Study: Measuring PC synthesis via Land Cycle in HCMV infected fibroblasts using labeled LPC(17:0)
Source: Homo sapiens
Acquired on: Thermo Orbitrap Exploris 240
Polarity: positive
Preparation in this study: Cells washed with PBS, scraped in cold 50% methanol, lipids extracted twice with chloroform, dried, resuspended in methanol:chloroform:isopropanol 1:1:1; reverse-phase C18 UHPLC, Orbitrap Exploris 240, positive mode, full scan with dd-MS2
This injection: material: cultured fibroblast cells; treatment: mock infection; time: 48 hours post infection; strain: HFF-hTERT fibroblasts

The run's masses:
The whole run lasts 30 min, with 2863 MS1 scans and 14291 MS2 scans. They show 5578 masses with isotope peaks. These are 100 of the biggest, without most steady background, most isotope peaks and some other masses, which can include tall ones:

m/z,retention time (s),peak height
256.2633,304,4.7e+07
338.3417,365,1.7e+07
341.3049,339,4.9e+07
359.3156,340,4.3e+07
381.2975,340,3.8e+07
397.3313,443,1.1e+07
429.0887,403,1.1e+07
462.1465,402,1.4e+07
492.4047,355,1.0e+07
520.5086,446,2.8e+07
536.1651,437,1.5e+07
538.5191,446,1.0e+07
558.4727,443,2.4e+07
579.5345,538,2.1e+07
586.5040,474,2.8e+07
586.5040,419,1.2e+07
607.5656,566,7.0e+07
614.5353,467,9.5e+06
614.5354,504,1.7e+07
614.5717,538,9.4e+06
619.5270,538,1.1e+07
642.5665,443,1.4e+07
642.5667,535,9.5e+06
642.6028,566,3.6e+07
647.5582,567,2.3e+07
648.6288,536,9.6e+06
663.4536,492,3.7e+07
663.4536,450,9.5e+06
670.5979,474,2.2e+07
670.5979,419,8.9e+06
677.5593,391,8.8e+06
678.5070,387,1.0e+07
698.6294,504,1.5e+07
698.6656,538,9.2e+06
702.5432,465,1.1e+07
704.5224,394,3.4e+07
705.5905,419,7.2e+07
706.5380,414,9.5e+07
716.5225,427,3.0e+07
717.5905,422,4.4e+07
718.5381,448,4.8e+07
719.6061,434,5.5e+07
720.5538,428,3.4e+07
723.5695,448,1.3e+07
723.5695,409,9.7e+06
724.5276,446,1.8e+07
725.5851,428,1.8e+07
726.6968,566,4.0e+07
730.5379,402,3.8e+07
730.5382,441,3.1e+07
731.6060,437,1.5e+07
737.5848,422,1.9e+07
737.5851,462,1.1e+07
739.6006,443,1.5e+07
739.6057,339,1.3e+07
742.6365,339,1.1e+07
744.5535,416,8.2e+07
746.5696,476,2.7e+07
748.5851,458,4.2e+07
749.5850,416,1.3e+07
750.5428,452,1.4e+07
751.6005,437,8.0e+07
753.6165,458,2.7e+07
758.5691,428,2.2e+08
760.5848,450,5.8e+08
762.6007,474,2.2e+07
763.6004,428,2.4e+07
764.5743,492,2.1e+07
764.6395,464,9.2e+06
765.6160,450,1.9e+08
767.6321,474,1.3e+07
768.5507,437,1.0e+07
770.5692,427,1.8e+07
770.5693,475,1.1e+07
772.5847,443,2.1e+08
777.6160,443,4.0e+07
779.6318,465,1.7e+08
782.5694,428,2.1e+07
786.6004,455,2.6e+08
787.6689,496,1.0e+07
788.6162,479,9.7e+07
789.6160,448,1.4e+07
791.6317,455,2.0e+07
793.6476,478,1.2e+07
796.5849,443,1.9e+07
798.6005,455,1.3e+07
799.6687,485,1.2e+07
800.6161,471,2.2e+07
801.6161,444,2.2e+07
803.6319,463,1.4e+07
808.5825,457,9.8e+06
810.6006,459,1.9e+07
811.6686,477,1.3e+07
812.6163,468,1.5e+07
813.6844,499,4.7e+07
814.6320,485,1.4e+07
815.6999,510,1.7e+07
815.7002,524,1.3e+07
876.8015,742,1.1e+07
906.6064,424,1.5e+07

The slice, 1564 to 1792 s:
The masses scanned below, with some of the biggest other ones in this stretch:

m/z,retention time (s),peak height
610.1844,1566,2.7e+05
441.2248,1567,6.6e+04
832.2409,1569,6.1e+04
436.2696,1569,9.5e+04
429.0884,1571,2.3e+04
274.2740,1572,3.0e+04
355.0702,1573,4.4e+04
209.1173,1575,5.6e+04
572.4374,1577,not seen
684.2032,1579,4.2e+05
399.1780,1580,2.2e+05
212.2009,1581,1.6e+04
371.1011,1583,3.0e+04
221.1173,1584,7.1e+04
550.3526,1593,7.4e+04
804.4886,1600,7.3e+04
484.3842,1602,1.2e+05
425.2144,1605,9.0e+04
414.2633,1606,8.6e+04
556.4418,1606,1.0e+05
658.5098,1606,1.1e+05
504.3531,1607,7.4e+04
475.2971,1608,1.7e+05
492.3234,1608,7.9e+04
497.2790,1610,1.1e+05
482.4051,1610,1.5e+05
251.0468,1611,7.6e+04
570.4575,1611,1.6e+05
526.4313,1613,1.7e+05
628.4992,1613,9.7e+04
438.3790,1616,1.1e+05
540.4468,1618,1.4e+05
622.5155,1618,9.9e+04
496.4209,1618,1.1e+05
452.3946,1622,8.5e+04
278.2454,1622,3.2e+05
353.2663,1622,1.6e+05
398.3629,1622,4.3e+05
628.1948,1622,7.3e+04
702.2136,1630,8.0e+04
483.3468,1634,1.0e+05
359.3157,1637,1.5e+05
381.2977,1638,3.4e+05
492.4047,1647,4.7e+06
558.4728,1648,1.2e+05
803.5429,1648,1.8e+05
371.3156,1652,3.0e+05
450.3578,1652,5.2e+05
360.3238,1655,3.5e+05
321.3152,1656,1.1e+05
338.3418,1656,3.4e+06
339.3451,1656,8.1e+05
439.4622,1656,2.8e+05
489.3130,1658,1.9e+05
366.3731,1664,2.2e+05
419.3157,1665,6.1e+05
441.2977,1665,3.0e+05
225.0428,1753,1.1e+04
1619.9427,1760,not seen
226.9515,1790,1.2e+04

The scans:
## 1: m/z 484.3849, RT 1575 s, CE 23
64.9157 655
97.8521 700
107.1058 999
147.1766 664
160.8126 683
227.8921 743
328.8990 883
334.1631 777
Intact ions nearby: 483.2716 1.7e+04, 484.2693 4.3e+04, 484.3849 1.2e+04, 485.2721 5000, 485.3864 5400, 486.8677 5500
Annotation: Tentative composition C24H54NO8+. This scan alone may not settle the call. Some main peaks are unassigned, so the spectrum may be mixed. The spectrum may be mixed.

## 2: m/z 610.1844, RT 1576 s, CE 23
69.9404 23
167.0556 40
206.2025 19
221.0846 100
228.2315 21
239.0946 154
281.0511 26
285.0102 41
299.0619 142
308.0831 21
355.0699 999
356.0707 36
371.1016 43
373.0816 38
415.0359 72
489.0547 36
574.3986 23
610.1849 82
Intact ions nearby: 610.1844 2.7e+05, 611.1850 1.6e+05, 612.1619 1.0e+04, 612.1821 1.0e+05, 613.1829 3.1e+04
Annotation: Likely siloxane background ion. Estimated probability 0.95.

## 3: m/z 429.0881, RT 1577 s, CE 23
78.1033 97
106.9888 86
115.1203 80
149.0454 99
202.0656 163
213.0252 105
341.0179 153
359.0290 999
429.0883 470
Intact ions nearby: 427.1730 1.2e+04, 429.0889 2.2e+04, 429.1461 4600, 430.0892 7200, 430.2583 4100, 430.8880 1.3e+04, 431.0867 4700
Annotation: Likely siloxane background ion. Estimated probability 0.95.

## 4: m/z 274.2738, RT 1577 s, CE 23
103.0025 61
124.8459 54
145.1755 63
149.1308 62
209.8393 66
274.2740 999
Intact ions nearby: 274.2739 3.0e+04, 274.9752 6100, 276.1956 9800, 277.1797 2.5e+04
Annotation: Tentative composition C16H36NO2+.

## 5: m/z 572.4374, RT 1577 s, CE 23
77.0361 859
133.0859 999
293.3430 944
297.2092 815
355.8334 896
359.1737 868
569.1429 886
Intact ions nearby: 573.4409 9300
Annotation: Tentative composition C28H62NO10+. This scan alone may not settle the call. Some main peaks are unassigned, so the spectrum may be mixed.

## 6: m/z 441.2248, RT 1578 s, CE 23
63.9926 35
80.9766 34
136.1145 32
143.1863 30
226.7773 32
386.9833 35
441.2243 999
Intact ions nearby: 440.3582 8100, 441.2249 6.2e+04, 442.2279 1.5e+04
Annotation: Tentative composition C24H34NaO6+. Another ion of the same compound would help confirm this.

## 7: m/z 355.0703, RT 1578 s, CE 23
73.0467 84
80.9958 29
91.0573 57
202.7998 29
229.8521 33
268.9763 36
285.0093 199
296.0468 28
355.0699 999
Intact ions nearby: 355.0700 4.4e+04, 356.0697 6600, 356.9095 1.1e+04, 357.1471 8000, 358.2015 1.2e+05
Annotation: Likely siloxane background ion. Estimated probability 0.95.

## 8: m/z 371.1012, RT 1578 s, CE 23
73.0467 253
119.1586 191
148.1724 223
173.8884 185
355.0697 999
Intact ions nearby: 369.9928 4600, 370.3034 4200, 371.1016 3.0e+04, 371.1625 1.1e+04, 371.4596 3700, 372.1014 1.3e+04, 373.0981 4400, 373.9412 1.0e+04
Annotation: Likely siloxane background ion. This scan alone may not settle the call. Estimated probability 0.93.

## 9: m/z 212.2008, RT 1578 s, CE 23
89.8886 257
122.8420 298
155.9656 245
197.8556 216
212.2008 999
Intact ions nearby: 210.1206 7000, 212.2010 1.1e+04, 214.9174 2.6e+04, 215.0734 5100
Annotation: Tentative composition C13H26NO+. Some main peaks are unassigned, so the spectrum may be mixed.

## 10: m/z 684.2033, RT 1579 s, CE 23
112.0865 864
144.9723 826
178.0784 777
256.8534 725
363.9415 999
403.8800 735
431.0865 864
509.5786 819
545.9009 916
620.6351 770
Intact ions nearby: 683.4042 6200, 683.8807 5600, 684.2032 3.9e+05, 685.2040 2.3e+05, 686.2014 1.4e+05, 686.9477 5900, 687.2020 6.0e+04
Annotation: Likely siloxane background ion. This scan alone may not settle the call. Estimated probability 0.93.

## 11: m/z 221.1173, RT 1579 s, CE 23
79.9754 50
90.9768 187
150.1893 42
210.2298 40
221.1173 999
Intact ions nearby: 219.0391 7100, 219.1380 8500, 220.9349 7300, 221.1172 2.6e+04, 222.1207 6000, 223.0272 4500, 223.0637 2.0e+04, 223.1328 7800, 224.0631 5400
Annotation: The ion is C13H17O3+. This scan alone may not settle the call.

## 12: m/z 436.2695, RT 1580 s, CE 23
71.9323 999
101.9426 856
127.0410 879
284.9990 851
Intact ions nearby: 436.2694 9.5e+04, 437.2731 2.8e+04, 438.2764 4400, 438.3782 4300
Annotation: Tentative composition C24H38NO6+. Some main peaks are unassigned, so the spectrum may be mixed.

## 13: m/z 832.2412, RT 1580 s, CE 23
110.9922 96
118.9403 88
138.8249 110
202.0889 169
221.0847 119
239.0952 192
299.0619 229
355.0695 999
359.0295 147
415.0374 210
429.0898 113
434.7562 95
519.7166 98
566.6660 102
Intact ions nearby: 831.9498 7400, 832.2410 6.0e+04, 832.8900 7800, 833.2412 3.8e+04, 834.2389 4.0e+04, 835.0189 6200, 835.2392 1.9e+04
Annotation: Likely siloxane background ion. Estimated probability 0.95.

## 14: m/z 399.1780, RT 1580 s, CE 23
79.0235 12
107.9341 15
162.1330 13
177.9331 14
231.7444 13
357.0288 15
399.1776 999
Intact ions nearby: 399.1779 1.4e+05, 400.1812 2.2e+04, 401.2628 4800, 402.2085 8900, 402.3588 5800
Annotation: Tentative composition C21H28NaO6+. This scan alone may not settle the call.

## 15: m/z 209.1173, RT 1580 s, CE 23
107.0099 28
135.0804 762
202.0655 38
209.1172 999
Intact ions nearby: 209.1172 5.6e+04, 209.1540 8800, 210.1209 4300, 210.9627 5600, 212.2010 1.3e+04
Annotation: Ion C12H17O3+, likely [M+H]+ of C12H16O3; structure open. Estimated probability 0.71.
Assigned peaks:
135.0804: C9H11O+ (loss of C3H6O2)
209.1172: precursor

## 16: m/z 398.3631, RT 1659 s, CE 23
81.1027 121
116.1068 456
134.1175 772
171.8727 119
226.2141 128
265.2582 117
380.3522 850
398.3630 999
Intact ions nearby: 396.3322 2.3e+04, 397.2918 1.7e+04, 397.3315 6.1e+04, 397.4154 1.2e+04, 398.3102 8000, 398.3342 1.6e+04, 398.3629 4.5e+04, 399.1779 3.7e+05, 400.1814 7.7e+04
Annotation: Ion C24H48NO3+, likely [M+H]+ of C24H47NO3; structure open. Estimated probability 0.87.
Assigned peaks:
116.1068: C6H14NO+
134.1175: C6H16NO2+
380.3522: C24H46NO2+ (loss of H2O)
398.3630: precursor

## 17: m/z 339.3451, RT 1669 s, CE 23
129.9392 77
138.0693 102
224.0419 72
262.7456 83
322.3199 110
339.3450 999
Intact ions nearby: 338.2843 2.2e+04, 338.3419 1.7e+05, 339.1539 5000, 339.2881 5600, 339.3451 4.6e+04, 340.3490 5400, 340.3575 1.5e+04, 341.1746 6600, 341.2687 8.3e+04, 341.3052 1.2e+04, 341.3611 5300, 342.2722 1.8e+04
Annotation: The ion is C22H44NO+. The selected precursor is its M+1 isotope peak.

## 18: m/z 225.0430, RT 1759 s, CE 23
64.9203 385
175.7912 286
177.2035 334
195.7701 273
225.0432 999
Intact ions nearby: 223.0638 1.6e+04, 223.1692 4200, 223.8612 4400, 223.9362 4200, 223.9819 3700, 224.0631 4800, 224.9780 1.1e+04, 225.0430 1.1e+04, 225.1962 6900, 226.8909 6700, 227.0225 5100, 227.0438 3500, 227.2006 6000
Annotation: Likely inorganic or metal-containing ion. Estimated probability 0.65. The spectrum may be mixed.

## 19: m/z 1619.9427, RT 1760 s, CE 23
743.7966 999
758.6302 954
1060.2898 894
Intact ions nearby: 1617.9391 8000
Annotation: Tentative composition C84H140NaO28+. Some main peaks are unassigned, so the spectrum may be mixed.

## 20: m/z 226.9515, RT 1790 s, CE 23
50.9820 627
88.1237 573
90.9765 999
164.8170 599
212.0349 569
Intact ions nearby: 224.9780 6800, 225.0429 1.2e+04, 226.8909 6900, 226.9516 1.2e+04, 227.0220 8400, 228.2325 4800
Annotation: Likely salt cluster ion. Estimated probability 0.65. The spectrum may be mixed.

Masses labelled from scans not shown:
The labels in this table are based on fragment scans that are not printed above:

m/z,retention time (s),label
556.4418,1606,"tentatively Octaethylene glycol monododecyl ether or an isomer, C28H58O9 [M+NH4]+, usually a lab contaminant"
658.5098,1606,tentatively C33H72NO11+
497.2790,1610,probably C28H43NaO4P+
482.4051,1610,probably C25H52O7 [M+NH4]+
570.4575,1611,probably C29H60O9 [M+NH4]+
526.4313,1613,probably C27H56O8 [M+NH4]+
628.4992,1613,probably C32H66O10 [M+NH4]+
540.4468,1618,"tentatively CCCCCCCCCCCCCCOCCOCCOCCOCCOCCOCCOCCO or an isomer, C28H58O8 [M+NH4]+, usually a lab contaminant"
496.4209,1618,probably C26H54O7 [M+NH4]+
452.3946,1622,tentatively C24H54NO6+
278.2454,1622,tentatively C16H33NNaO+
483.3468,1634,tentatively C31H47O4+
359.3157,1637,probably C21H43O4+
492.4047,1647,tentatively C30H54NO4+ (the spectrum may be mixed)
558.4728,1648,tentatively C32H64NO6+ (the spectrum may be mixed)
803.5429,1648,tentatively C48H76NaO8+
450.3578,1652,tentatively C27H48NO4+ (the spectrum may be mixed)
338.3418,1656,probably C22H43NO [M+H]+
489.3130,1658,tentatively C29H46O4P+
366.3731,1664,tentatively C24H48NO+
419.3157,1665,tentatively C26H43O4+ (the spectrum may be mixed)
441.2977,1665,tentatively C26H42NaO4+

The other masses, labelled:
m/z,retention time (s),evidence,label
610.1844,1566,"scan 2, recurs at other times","probably a siloxane background ion (perhaps background, or a peak's tail)"
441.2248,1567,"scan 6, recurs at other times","tentatively C24H34NaO6+ (perhaps background, or a peak's tail)"
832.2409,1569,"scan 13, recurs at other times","probably a siloxane background ion (perhaps background, or a peak's tail)"
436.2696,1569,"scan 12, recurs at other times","tentatively C24H38NO6+ (the spectrum may be mixed) (perhaps background, or a peak's tail)"
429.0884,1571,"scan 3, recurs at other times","probably a siloxane background ion (perhaps background, or a peak's tail)"
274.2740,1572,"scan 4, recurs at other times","tentatively C16H36NO2+ (perhaps background, or a peak's tail)"
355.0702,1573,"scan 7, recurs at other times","probably a siloxane background ion (perhaps background, or a peak's tail)"
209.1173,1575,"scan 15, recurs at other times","probably C12H16O3 [M+H]+ (perhaps background, or a peak's tail)"
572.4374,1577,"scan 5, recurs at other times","tentatively C28H62NO10+ (the spectrum may be mixed) (not in the survey scan, so doubtful) (perhaps background, or a peak's tail)"
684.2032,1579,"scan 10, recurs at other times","probably a siloxane background ion (perhaps background, or a peak's tail)"
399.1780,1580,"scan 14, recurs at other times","tentatively C21H28NaO6+ (perhaps background, or a peak's tail)"
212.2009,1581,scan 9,tentatively C13H26NO+ (the spectrum may be mixed)
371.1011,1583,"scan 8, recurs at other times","probably a siloxane background ion (perhaps background, or a peak's tail)"
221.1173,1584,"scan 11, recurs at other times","probably C13H17O3+ (perhaps background, or a peak's tail)"
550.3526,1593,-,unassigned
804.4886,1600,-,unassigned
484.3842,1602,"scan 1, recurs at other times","tentatively C24H54NO8+ (the spectrum may be mixed) (perhaps background, or a peak's tail)"
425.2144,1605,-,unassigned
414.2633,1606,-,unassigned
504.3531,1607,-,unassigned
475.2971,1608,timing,probably [M+H]+ of the molecule that gives 497.2790 (C28H43O4P)
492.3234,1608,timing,probably [M+NH4]+ of the molecule that gives 497.2790 (C28H43O4P)
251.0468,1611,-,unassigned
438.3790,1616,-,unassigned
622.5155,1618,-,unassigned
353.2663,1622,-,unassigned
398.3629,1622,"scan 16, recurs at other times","probably C24H47NO3 [M+H]+ (perhaps background, or a peak's tail)"
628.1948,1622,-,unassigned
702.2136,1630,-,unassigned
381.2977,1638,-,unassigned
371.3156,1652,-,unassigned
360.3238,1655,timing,probably [M+Na]+ of the molecule that gives 338.3418 (C22H43NO)
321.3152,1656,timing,probably [M+H-NH3]+ of the molecule that gives 338.3418 (C22H43NO)
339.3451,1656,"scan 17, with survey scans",probably an isotope peak of 338.3418
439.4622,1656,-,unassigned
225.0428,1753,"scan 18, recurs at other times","probably an inorganic or metal-containing ion (perhaps background, or a peak's tail)"
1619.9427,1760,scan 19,"tentatively C84H140NaO28+ (the spectrum may be mixed) (not in the survey scan, so doubtful)"
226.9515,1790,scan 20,probably a salt cluster ion

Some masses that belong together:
- At 1610 s, 3 masses probably come from one molecule, C28H43O4P: 497.2790 [M+Na]+, 475.2971 [M+H]+ and 492.3234 [M+NH4]+.
- At 1656 s, 3 masses probably come from one molecule, C22H43NO: 338.3418 [M+H]+, 360.3238 [M+Na]+ and 321.3152 [M+H-NH3]+.